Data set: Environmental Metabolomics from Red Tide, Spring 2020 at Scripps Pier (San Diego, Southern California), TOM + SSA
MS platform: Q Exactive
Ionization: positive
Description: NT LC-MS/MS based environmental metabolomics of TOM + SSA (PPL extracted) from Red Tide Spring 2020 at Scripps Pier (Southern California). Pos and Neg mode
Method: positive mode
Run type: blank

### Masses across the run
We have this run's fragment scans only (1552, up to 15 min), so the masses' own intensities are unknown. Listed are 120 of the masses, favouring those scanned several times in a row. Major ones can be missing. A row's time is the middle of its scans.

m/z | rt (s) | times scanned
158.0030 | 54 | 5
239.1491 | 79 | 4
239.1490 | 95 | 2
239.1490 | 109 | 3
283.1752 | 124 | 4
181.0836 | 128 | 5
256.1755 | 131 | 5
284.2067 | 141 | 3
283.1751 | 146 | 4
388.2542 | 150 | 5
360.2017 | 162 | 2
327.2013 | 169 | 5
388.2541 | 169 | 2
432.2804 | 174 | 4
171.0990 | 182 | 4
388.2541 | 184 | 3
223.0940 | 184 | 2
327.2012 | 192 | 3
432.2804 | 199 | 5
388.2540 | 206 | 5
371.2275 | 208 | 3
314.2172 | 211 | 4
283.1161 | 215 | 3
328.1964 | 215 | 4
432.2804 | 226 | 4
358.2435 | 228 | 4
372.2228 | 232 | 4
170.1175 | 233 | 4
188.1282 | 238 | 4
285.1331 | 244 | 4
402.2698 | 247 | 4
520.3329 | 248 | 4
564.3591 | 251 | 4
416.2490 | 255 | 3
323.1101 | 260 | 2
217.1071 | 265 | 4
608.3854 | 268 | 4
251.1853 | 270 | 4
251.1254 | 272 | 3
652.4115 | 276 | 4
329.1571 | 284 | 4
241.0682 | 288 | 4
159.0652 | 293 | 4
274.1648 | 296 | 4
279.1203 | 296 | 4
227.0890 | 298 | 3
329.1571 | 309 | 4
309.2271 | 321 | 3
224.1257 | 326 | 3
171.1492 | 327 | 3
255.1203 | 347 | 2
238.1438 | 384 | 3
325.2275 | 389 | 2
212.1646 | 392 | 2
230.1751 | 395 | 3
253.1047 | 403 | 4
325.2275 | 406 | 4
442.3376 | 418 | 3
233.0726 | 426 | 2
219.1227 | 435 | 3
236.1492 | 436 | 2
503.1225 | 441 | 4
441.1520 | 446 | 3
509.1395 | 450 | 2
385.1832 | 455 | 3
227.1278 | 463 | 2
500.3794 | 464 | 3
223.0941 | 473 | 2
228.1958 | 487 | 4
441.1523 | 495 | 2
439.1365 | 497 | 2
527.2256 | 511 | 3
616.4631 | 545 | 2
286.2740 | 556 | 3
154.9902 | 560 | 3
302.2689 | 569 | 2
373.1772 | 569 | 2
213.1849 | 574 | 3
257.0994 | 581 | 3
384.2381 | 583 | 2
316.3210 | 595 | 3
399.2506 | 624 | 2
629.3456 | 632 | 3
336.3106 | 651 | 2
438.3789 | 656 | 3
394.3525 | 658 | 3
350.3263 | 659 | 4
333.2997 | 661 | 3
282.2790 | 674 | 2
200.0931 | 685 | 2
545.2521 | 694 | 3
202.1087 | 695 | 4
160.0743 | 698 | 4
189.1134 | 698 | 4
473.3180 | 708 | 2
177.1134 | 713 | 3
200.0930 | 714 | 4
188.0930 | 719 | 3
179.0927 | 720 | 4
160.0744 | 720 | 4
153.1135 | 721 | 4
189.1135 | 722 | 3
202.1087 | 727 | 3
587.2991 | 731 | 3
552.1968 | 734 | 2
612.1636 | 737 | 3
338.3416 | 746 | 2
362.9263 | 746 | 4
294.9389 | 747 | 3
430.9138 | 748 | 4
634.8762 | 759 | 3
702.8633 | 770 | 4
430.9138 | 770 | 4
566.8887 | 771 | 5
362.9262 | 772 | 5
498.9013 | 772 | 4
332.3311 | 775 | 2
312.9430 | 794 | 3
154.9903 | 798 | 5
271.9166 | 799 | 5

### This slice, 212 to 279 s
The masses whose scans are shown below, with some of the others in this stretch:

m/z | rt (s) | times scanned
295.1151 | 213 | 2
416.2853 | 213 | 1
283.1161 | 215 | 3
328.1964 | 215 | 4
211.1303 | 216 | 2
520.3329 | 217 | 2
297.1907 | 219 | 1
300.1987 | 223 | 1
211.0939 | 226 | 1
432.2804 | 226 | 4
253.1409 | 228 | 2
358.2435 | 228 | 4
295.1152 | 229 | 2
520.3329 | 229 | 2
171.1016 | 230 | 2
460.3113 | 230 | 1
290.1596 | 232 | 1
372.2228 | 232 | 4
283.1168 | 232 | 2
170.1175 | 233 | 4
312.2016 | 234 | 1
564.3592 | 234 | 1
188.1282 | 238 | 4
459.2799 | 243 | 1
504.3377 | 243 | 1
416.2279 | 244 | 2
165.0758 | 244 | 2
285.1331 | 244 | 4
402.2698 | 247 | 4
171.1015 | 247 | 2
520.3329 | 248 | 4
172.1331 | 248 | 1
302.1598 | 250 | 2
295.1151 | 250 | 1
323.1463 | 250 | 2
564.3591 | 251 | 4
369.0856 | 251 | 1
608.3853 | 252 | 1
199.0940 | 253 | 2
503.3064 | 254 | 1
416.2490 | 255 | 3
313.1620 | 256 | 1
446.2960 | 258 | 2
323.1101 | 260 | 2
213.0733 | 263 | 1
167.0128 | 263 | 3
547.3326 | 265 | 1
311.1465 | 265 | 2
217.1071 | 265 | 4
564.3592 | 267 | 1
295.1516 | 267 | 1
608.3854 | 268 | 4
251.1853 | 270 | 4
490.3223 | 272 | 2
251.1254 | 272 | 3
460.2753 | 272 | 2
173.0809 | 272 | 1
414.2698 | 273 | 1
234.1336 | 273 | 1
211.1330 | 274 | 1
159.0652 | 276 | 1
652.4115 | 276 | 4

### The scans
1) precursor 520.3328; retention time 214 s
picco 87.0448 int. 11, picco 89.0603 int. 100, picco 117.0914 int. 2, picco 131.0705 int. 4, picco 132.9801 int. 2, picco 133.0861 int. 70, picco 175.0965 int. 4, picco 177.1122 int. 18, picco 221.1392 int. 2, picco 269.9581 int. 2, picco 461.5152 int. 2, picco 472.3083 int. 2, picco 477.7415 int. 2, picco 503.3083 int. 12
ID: [M+NH4]+ of undecaethylene glycol (C22H46O12); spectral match. OCCOCCOCCOCCOCCOCCOCCOCCOCCOCCOCCO Stereochemistry is not determined. (Organooxygen compounds).
Peak assignments: 87.0448: C4H7O2+ | 89.0603: C4H9O2+ (*CCOCCO) | 131.0705: C6H11O3+ | 133.0861: C6H13O3+ (*CCOCCOCCO) | 175.0965: C8H15O4+ | 177.1122: C8H17O4+ (*CCOCCOCCOCCO) | 221.1392: C10H21O5+ (*CCOCCOCCOCCOCCO) | 503.3083: C22H47O12+ (loss of NH3)

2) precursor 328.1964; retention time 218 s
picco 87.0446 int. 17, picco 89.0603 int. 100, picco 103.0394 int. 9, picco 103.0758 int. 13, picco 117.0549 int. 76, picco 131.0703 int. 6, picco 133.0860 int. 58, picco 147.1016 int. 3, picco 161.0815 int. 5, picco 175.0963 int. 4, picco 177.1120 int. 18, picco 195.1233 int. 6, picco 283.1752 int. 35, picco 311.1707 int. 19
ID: Ion C13H30NO8+, likely [M+NH4]+ of C13H26O8; structure open. (p = 0.98).
Candidates for C13H26O8 [M+NH4]+, with the chance of each: O=COCCOCCOCCOCCOCCOCCO: 0.45 | COC(=O)COCCOCCOCCOCCOCCO: 0.11 | none of these: 0.44
Peak assignments: 87.0446: C4H7O2+ | 89.0603: C4H9O2+ | 103.0394: C4H7O3+ | 103.0758: C5H11O2+ | 117.0549: C5H9O3+ | 131.0703: C6H11O3+ | 133.0860: C6H13O3+ (loss of C7H17NO5) | 161.0815: C7H13O4+ | 175.0963: C8H15O4+ | 177.1120: C8H17O4+ (loss of C5H13NO4) | 195.1233: C8H19O5+ (loss of C5H11NO3) | 283.1752: C12H27O7+ (loss of CH3NO) | 311.1707: C13H27O8+ (loss of NH3)

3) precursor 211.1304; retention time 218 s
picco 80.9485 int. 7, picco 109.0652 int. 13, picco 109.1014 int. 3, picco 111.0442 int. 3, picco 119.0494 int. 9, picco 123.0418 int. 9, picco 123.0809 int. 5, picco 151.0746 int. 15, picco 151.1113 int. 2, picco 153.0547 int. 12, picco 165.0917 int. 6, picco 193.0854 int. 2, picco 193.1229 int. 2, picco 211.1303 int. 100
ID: The ion is C10H20NaO3+.

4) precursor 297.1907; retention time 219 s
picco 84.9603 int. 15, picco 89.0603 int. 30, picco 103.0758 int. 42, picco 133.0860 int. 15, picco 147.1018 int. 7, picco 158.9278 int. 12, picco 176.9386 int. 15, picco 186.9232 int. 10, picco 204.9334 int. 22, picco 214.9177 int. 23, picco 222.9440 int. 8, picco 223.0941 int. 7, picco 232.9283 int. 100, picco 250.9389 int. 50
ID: Ion C13H29O7+, likely [M+H]+ of C13H28O7; structure open. Some main peaks are unassigned, so the spectrum may be mixed.

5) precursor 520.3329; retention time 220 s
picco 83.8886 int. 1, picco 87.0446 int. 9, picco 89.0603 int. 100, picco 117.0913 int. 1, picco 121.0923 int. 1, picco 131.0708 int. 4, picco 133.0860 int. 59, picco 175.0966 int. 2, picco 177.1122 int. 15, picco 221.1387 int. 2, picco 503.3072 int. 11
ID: Level 2: undecaethylene glycol | C22H46O12 | [M+NH4]+ | OCCOCCOCCOCCOCCOCCOCCOCCOCCOCCOCCO Stereochemistry is not determined. Class: Organic oxygen compounds / Organooxygen compounds.
Peak assignments: 87.0446: C4H7O2+ | 89.0603: C4H9O2+ (*CCOCCO) | 131.0708: C6H11O3+ | 133.0860: C6H13O3+ (*CCOCCOCCO) | 175.0966: C8H15O4+ | 177.1122: C8H17O4+ (*CCOCCOCCOCCO) | 221.1387: C10H21O5+ (*CCOCCOCCOCCOCCO) | 503.3072: C22H47O12+ (loss of NH3)

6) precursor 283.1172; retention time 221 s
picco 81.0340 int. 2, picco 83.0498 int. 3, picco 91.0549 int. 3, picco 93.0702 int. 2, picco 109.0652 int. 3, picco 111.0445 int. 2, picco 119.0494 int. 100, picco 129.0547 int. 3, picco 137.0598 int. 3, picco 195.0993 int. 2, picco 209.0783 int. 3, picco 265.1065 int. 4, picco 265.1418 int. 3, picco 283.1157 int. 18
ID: Ion formula probably C14H19O6+. (p = 0.68).
Peak assignments: 119.0494: C8H7O+ (loss of C6H12O5) | 283.1157: C14H19O6+ (precursor)

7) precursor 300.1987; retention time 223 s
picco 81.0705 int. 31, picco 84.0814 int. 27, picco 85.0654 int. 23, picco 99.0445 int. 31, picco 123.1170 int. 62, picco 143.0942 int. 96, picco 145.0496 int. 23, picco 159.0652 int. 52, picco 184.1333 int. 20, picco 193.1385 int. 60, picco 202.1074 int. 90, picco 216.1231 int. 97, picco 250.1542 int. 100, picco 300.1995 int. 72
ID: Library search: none. No confident formula. Fragments with one fitting formula: 123.1170 C9H15+, 99.0445 C5H7O2+, 85.0654 C5H9O+, 84.0814 C5H10N+, 81.0705 C6H9+. Possible markers: 84.0814 (lysine or pipecolate immonium).

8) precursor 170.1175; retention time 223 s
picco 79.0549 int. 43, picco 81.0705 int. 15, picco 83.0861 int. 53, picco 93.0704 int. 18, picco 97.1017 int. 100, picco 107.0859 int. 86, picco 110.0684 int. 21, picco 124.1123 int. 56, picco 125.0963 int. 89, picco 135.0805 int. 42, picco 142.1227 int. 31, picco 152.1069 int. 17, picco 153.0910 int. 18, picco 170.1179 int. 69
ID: The ion is C9H16NO2+. (p = 1.00).
Peak assignments: 79.0549: C6H7+ (loss of C3H9NO2) | 81.0705: C6H9+ (loss of C3H7NO2) | 83.0861: C6H11+ (loss of C3H5NO2) | 93.0704: C7H9+ (loss of C2H7NO2) | 97.1017: C7H13+ (loss of C2H3NO2) | 107.0859: C8H11+ (loss of CH5NO2) | 124.1123: C8H14N+ (loss of CH2O2) | 125.0963: C8H13O+ (loss of CH3NO) | 135.0805: C9H11O+ (loss of H2O + NH3) | 142.1227: C8H16NO+ (loss of CO) | 152.1069: C9H14NO+ (loss of H2O) | 153.0910: C9H13O2+ (loss of NH3) | 170.1179: C9H16NO2+ (precursor)

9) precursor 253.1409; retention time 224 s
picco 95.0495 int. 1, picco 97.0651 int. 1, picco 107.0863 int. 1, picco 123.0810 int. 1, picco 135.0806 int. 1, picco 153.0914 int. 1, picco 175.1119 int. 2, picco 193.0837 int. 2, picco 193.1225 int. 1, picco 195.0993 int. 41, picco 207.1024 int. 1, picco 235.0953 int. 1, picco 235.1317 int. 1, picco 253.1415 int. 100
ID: Ion formula probably C12H22NaO4+. (p = 0.73).
Peak assignments: 175.1119: C12H15O+ | 193.0837: C9H14NaO3+ (loss of C3H8O) | 195.0993: C9H16NaO3+ (loss of C3H6O) | 253.1415: C12H22NaO4+ (precursor)

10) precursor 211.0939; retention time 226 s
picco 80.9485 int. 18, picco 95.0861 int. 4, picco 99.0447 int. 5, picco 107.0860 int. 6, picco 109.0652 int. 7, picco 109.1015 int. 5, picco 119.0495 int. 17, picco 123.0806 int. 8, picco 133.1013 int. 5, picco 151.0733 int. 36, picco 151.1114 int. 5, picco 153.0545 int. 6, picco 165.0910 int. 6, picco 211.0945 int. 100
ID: Ion formula probably C9H16NaO4+. This spectrum alone may not be enough to confirm it. (p = 0.72).
Peak assignments: 95.0861: C7H11+ (loss of C2H5NaO4) | 99.0447: C5H7O2+ (loss of C4H9NaO2) | 107.0860: C8H11+ | 109.0652: C7H9O+ | 109.1015: C8H13+ (loss of CH3NaO4) | 119.0495: C8H7O+ | 123.0806: C8H11O+ | 151.0733: C7H12NaO2+ (loss of C2H4O2) | 211.0945: C9H16NaO4+ (precursor)

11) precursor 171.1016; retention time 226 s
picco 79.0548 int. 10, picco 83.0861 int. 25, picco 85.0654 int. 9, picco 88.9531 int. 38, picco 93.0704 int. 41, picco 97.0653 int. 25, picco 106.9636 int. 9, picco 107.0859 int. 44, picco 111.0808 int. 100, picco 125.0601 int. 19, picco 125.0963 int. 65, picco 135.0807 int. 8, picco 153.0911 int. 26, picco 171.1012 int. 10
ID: Ion C9H15O3+, likely [M+H]+ of C9H14O3; structure open. (p = 0.85).
Peak assignments: 79.0548: C6H7+ (loss of C3H8O3) | 83.0861: C6H11+ (loss of C3H4O3) | 85.0654: C5H9O+ (loss of C4H6O2) | 93.0704: C7H9+ (loss of C2H6O3) | 97.0653: C6H9O+ (loss of C3H6O2) | 107.0859: C8H11+ (loss of CH2O2 + H2O) | 111.0808: C7H11O+ (loss of C2H4O2) | 125.0601: C7H9O2+ (loss of C2H6O) | 125.0963: C8H13O+ (loss of CH2O2) | 135.0807: C9H11O+ (loss of 2 H2O) | 153.0911: C9H13O2+ (loss of H2O) | 171.1012: C9H15O3+ (precursor)

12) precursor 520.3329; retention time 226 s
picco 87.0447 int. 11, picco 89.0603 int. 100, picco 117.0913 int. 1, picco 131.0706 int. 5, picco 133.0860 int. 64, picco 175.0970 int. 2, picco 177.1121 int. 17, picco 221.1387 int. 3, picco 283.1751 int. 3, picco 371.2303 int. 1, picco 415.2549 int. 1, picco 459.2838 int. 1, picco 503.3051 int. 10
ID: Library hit: undecaethylene glycol; C22H46O12; [M+NH4]+; OCCOCCOCCOCCOCCOCCOCCOCCOCCOCCOCCO. Isomers are not excluded. Class: Organooxygen compounds.
Peak assignments: 87.0447: C4H7O2+ | 89.0603: C4H9O2+ (*CCOCCO) | 131.0706: C6H11O3+ | 133.0860: C6H13O3+ (*CCOCCOCCO) | 175.0970: C8H15O4+ | 177.1121: C8H17O4+ (*CCOCCOCCOCCO) | 221.1387: C10H21O5+ (*CCOCCOCCOCCOCCO)

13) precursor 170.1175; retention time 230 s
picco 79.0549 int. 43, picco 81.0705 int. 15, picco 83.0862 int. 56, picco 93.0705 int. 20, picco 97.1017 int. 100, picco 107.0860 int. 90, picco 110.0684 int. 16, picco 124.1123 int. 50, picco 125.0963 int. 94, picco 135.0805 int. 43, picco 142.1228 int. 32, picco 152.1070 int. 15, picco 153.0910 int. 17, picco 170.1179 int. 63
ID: The ion is C9H16NO2+. (p = 1.00).
Peak assignments: 79.0549: C6H7+ (loss of C3H9NO2) | 81.0705: C6H9+ (loss of C3H7NO2) | 83.0862: C6H11+ (loss of C3H5NO2) | 93.0705: C7H9+ (loss of C2H7NO2) | 97.1017: C7H13+ (loss of C2H3NO2) | 107.0860: C8H11+ (loss of CH5NO2) | 124.1123: C8H14N+ (loss of CH2O2) | 125.0963: C8H13O+ (loss of CH3NO) | 135.0805: C9H11O+ (loss of H2O + NH3) | 142.1228: C8H16NO+ (loss of CO) | 152.1070: C9H14NO+ (loss of H2O) | 153.0910: C9H13O2+ (loss of NH3) | 170.1179: C9H16NO2+ (precursor)

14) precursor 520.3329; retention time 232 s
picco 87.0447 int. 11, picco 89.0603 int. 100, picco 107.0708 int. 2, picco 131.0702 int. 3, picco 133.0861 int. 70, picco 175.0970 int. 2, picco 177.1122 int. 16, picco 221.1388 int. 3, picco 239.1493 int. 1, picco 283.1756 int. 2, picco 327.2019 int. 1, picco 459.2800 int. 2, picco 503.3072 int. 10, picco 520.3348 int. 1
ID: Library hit: undecaethylene glycol; C22H46O12; [M+NH4]+; OCCOCCOCCOCCOCCOCCOCCOCCOCCOCCOCCO. Isomers are not excluded. (Organooxygen compounds).
Peak assignments: 87.0447: C4H7O2+ | 89.0603: C4H9O2+ (*CCOCCO) | 131.0702: C6H11O3+ | 133.0861: C6H13O3+ (*CCOCCOCCO) | 175.0970: C8H15O4+ | 177.1122: C8H17O4+ (*CCOCCOCCOCCO) | 221.1388: C10H21O5+ (*CCOCCOCCOCCOCCO) | 503.3072: C22H47O12+ (loss of NH3) | 520.3348: C22H50NO12+ (precursor)

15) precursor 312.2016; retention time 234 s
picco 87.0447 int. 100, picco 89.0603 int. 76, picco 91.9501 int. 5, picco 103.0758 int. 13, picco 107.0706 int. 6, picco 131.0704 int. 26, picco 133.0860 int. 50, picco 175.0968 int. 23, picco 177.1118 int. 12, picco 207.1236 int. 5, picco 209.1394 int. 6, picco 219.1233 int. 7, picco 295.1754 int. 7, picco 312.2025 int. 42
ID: Ion C13H30NO7+, likely [M+NH4]+ of C13H26O7; structure open. (p = 0.80).
Candidates for C13H26O7 [M+NH4]+, with the chance of each: COCCOCCOCCOCCOCCC(=O)OC: 0.29 | OCCOCCOCCOCCOCCOCC1CO1: 0.04 | COCCOCCOCCOCCOCCOCC=O: 0.04 | none of these: 0.63
Peak assignments: 87.0447: C4H7O2+ | 89.0603: C4H9O2+ | 103.0758: C5H11O2+ | 107.0706: C4H11O3+ | 131.0704: C6H11O3+ | 133.0860: C6H13O3+ (loss of C7H17NO4) | 177.1118: C8H17O4+ (loss of C5H13NO3) | 207.1236: C9H19O5+ (loss of C4H11NO2) | 209.1394: C9H21O5+ (loss of C4H9NO2) | 219.1233: C10H19O5+ | 295.1754: C13H27O7+ (loss of NH3) | 312.2025: C13H30NO7+ (precursor)

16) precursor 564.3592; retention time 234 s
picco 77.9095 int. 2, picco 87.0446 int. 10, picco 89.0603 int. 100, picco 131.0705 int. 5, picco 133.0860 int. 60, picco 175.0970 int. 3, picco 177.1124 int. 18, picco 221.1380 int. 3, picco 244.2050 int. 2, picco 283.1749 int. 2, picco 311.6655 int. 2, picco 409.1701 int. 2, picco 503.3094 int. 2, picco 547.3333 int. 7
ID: Formula C24H50O13, ion [M+NH4]+. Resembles dodecaethylene glycol (OCCOCCOCCOCCOCCOCCOCCOCCOCCOCCOCCOCCO) but not peak for peak; possibly an isomer. (Organic oxygen compounds > Organooxygen compounds).
Peak assignments: 87.0446: C4H7O2+ | 89.0603: C4H9O2+ | 131.0705: C6H11O3+ | 133.0860: C6H13O3+ | 175.0970: C8H15O4+ | 177.1124: C8H17O4+ | 221.1380: C10H21O5+ | 547.3333: C24H51O13+ (loss of NH3)

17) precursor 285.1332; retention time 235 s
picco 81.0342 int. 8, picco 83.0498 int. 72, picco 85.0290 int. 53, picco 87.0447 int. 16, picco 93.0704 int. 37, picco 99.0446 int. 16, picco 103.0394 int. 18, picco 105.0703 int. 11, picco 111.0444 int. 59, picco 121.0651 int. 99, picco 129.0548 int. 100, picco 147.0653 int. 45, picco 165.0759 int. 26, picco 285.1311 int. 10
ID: Ion C14H21O6+, likely [M+H]+ of C14H20O6; structure open. (p = 0.97).
Peak assignments: 81.0342: C5H5O+ | 83.0498: C5H7O+ | 85.0290: C4H5O2+ | 87.0447: C4H7O2+ (loss of C10H14O4) | 93.0704: C7H9+ (loss of C7H12O6) | 99.0446: C5H7O2+ (loss of C9H14O4) | 103.0394: C4H7O3+ (loss of C10H14O3) | 105.0703: C8H9+ (loss of C6H12O6) | 111.0444: C6H7O2+ (loss of C8H14O4) | 121.0651: C8H9O+ (loss of C6H12O5) | 129.0548: C6H9O3+ (loss of C8H12O3) | 147.0653: C6H11O4+ (loss of C8H10O2) | 165.0759: C6H13O5+ (loss of C8H8O) | 285.1311: C14H21O6+ (precursor)

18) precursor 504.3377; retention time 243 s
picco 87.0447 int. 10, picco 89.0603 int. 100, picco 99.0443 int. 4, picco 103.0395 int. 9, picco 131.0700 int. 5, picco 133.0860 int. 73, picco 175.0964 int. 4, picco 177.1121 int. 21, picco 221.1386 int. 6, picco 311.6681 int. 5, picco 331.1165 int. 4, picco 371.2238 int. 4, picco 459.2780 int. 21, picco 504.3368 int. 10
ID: Tentatively CCOCCOCCOCCOCCOCCOCCOCCOCCOCCOCCO (C22H46O11, [M+NH4]+). (p = 0.63). Class: Organooxygen compounds.
Candidates for C22H46O11 [M+NH4]+, with the chance of each: CCOCCOCCOCCOCCOCCOCCOCCOCCOCCOCCO: 0.63 | OCCOCCOCCOCCOCCCCOCCOCCOCCOCCOCCO: 0.03 | none of these: 0.34
Peak assignments: 87.0447: C4H7O2+ | 89.0603: C4H9O2+ | 99.0443: C5H7O2+ | 103.0395: C4H7O3+ | 131.0700: C6H11O3+ | 133.0860: C6H13O3+ | 175.0964: C8H15O4+ | 177.1121: C8H17O4+ | 221.1386: C10H21O5+ | 504.3368: C22H50NO11+ (precursor)

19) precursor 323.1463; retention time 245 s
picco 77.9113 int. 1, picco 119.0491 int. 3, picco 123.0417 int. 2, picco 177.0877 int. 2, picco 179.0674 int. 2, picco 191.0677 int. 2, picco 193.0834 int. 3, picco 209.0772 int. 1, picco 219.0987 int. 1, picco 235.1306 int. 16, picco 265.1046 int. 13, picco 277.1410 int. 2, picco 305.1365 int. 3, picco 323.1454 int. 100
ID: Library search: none. No confident formula. Losses from the precursor: H2O to 305.1365, CH2O2 to 277.1410, C6H10O4 to 177.0877. Fragments with one fitting formula: 119.0491 C8H7O+.

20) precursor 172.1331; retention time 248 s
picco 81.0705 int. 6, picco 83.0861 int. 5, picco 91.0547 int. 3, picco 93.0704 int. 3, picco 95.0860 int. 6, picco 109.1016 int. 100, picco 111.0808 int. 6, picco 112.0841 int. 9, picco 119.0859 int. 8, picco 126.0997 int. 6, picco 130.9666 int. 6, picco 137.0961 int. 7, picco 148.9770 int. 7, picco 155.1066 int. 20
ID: Ion C9H18NO2+, likely [M+NH4]+ of C9H14O2; structure open. (p = 0.82).
Peak assignments: 81.0705: C6H9+ (loss of C3H9NO2) | 83.0861: C6H11+ (loss of C3H7NO2) | 95.0860: C7H11+ (loss of C2H7NO2) | 109.1016: C8H13+ (loss of CH5NO2) | 111.0808: C7H11O+ (loss of C2H7NO) | 119.0859: C9H11+ (loss of 2 H2O + NH3) | 137.0961: C9H13O+ (loss of H2O + NH3) | 155.1066: C9H15O2+ (loss of NH3)

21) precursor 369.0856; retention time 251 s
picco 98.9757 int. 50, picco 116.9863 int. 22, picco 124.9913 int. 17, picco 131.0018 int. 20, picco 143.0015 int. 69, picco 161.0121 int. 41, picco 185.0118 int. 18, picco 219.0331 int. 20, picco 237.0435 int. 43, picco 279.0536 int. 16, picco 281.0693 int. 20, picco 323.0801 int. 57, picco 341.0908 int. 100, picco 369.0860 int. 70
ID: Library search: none. No confident formula. Losses from the precursor: CO to 341.0908, CH2O2 to 323.0801, C5H8O4 to 237.0435.

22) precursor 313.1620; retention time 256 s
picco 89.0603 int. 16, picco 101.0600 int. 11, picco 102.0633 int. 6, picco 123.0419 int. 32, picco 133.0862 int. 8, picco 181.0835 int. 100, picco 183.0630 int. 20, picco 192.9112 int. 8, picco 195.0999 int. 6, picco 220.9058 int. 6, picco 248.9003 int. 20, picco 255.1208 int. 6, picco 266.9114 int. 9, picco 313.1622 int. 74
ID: Ion C14H26NaO6+, likely [M+Na]+ of C14H26O6; structure open. (p = 0.73).
Peak assignments: 89.0603: C4H9O2+ | 101.0600: C5H9O2+ | 123.0419: C5H8NaO2+ (loss of C9H18O4) | 133.0862: C6H13O3+ (loss of C8H13NaO3) | 181.0835: C8H14NaO3+ (loss of C6H12O3) | 183.0630: C7H12NaO4+ (loss of C7H14O2) | 195.0999: C9H16NaO3+ (loss of C5H10O3) | 255.1208: C11H20NaO5+ (loss of C3H6O) | 313.1622: C14H26NaO6+ (precursor)

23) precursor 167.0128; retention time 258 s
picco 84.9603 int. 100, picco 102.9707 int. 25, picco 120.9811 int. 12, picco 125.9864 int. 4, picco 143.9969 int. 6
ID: Likely inorganic or metal-containing ion. (p = 0.80)

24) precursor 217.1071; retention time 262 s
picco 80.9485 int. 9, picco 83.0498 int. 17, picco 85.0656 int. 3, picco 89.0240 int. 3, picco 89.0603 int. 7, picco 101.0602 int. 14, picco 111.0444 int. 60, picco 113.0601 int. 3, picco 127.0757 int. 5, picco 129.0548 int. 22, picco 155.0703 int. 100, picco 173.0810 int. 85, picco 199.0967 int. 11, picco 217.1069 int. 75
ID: Tentatively Lactone G (AA-DEG), O=C1CCCCC(=O)OCCOCCO1 (C10H16O5, [M+H]+). (p = 0.62).
Candidates for C10H16O5 [M+H]+, with the chance of each: Lactone G (AA-DEG), O=C1CCCCC(=O)OCCOCCO1: 0.62 | none of these: 0.38
Peak assignments: 83.0498: C5H7O+ (loss of C5H10O4) | 89.0603: C4H9O2+ (loss of C6H8O3) | 101.0602: C5H9O2+ (loss of C5H8O3) | 111.0444: C6H7O2+ (loss of C4H10O3) | 127.0757: C7H11O2+ (loss of C3H6O3) | 129.0548: C6H9O3+ (loss of C4H8O2) | 155.0703: C8H11O3+ (loss of C2H6O2) | 173.0810: C8H13O4+ (loss of C2H4O) | 199.0967: C10H15O4+ (loss of H2O) | 217.1069: C10H17O5+ (precursor)

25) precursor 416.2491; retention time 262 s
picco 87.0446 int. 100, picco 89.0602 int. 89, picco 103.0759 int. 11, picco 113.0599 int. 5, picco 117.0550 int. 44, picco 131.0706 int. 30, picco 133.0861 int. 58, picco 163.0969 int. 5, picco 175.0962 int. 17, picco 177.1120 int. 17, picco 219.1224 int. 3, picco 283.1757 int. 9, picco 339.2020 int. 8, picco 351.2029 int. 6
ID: Ion C17H38NO10+, likely [M+NH4]+ of C17H34O10; structure open. (p = 0.74).
Candidates for C17H34O10 [M+NH4]+, with the chance of each: COC(=O)COCCOCCOCCOCCOCCOCCOCCO: 0.23 | O=C(O)CCOCCOCCOCCOCCOCCOCCOCCO: 0.20 | none of these: 0.57
Peak assignments: 87.0446: C4H7O2+ | 89.0602: C4H9O2+ | 103.0759: C5H11O2+ | 113.0599: C6H9O2+ | 117.0550: C5H9O3+ | 131.0706: C6H11O3+ | 133.0861: C6H13O3+ | 163.0969: C7H15O4+ | 175.0962: C8H15O4+ | 177.1120: C8H17O4+ | 283.1757: C12H27O7+ (loss of C5H11NO3) | 339.2020: C15H31O8+ (loss of C2H7NO2) | 351.2029: C16H31O8+

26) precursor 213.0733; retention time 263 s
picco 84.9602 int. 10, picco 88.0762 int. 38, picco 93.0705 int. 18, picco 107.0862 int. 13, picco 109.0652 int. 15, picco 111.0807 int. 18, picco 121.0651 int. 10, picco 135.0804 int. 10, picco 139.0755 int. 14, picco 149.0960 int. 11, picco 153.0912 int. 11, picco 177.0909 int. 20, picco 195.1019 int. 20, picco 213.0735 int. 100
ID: Ion formula probably C8H14NaO5+. This spectrum alone may not be enough to confirm it.

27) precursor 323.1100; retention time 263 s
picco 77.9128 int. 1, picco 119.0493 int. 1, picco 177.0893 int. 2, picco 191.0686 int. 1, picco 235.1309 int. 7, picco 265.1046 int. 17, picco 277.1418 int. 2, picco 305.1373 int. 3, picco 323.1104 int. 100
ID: Ion formula probably C14H20NaO7+. This ion alone may not settle the call. (p = 0.86).
Peak assignments: 119.0493: C8H7O+ | 177.0893: C9H14NaO2+ (loss of C5H6O5) | 191.0686: C9H12NaO3+ (loss of C5H8O4) | 235.1309: C12H20NaO3+ (loss of C2O4) | 265.1046: C12H18NaO5+ (loss of C2H2O2) | 323.1104: C14H20NaO7+ (precursor)

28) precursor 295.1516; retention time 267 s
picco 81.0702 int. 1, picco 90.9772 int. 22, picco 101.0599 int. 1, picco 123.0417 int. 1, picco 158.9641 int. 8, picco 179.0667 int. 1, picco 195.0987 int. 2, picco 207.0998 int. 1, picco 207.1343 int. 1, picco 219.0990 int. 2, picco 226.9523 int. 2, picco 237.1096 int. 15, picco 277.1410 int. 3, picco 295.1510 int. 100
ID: Ion formula probably C14H24NaO5+. A better scan would help confirm this.

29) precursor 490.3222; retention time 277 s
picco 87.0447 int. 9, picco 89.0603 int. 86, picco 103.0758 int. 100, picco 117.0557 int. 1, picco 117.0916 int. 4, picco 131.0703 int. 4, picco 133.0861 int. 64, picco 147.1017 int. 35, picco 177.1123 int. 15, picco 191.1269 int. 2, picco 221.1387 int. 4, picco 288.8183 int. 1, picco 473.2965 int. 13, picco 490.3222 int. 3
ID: Likely COCCOCCOCCOCCOCCOCCOCCOCCOCCOCCO (C21H44O11, [M+NH4]+). (p = 0.75). Class: Organooxygen compounds.
Candidates for C21H44O11 [M+NH4]+, with the chance of each: COCCOCCOCCOCCOCCOCCOCCOCCOCCOCCO: 0.75 | none of these: 0.25
Peak assignments: 87.0447: C4H7O2+ | 89.0603: C4H9O2+ | 103.0758: C5H11O2+ (*CCOCCOC) | 117.0916: C6H13O2+ | 131.0703: C6H11O3+ | 133.0861: C6H13O3+ | 147.1017: C7H15O3+ (*CCOCCOCCOC) | 177.1123: C8H17O4+ | 473.2965: C21H45O11+ (loss of NH3) | 490.3222: C21H48NO11+ (precursor)

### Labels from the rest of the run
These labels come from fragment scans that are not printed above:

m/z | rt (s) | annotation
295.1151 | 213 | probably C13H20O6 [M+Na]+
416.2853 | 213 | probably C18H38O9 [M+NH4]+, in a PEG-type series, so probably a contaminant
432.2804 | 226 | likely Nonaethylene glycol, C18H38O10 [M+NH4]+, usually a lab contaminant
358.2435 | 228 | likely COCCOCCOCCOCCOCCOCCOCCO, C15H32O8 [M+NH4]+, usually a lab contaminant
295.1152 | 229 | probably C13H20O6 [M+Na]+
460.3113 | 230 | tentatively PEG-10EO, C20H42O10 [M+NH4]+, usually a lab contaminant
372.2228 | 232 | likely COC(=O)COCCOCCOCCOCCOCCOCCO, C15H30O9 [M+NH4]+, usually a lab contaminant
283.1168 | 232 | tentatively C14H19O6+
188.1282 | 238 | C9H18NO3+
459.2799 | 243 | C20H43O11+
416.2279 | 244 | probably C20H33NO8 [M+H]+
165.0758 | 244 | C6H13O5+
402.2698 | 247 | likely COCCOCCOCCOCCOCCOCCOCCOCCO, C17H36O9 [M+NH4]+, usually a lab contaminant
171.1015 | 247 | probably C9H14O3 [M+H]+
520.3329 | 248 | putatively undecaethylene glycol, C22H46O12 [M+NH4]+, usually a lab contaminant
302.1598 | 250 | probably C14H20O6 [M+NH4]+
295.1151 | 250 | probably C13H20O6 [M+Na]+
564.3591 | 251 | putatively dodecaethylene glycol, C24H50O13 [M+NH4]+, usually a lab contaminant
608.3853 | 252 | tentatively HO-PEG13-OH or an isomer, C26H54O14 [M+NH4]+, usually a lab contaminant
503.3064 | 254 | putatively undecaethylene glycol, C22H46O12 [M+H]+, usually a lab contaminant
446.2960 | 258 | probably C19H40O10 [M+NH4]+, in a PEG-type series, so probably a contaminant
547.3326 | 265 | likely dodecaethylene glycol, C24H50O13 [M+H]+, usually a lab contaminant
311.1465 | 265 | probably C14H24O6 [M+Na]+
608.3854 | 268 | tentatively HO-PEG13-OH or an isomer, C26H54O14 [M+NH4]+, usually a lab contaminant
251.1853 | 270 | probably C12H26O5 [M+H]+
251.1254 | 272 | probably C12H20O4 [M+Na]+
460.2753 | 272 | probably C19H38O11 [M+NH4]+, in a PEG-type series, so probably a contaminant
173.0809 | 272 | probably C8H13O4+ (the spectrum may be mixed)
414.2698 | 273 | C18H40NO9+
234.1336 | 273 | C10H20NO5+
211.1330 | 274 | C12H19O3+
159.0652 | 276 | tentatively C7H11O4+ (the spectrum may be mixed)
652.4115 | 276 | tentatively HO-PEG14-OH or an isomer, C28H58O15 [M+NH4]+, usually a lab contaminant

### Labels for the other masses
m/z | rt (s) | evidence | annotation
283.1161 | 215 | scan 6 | tentatively C14H19O6+
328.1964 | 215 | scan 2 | probably C13H26O8 [M+NH4]+, in a PEG-type series, so probably a contaminant
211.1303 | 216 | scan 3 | probably C10H20NaO3+
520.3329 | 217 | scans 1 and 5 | putatively undecaethylene glycol, C22H46O12 [M+NH4]+, usually a lab contaminant
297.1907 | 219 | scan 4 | probably C13H28O7 [M+H]+ (the spectrum may be mixed)
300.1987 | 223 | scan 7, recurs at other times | unknown (perhaps background, or a peak's tail)
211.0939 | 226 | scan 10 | tentatively C9H16NaO4+
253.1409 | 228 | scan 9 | tentatively C12H22NaO4+
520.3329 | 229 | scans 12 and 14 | putatively undecaethylene glycol, C22H46O12 [M+NH4]+, usually a lab contaminant
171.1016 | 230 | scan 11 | probably C9H14O3 [M+H]+
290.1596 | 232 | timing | probably [M+NH4]+ of the molecule that gives 295.1152 (C13H20O6)
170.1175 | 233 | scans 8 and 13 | C9H16NO2+
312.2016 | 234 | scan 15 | probably C13H26O7 [M+NH4]+, in a PEG-type series, so probably a contaminant
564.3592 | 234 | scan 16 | tentatively dodecaethylene glycol or an isomer, C24H50O13 [M+NH4]+, usually a lab contaminant
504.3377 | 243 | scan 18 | tentatively CCOCCOCCOCCOCCOCCOCCOCCOCCOCCOCCO, C22H46O11 [M+NH4]+, usually a lab contaminant
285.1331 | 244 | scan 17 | probably C14H20O6 [M+H]+
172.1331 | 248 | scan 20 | probably C9H14O2 [M+NH4]+
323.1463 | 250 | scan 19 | unknown
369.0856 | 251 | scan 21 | unknown
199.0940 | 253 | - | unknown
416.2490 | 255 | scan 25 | probably C17H34O10 [M+NH4]+, in a PEG-type series, so probably a contaminant
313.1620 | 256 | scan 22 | probably C14H26O6 [M+Na]+
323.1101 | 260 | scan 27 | tentatively C14H20NaO7+
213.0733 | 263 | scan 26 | tentatively C8H14NaO5+
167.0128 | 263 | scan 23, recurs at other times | probably an inorganic or metal-containing ion (perhaps background, or a peak's tail)
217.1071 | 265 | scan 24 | tentatively Lactone G (AA-DEG), C10H16O5 [M+H]+, usually a lab contaminant
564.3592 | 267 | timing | probably [M+NH4]+ of the molecule that gives 547.3326 (likely dodecaethylene glycol), usually a lab contaminant
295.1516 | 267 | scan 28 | tentatively C14H24NaO5+
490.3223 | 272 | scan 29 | likely COCCOCCOCCOCCOCCOCCOCCOCCOCCOCCO, C21H44O11 [M+NH4]+, usually a lab contaminant

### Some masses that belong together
- At 229 s, 2 masses probably come from one molecule, C13H20O6: 295.1152 [M+Na]+ and 290.1596 [M+NH4]+.
- At 265 s, 2 masses probably come from one molecule, likely dodecaethylene glycol (C24H50O13), usually a lab contaminant: 547.3326 [M+H]+ and 564.3592 [M+NH4]+.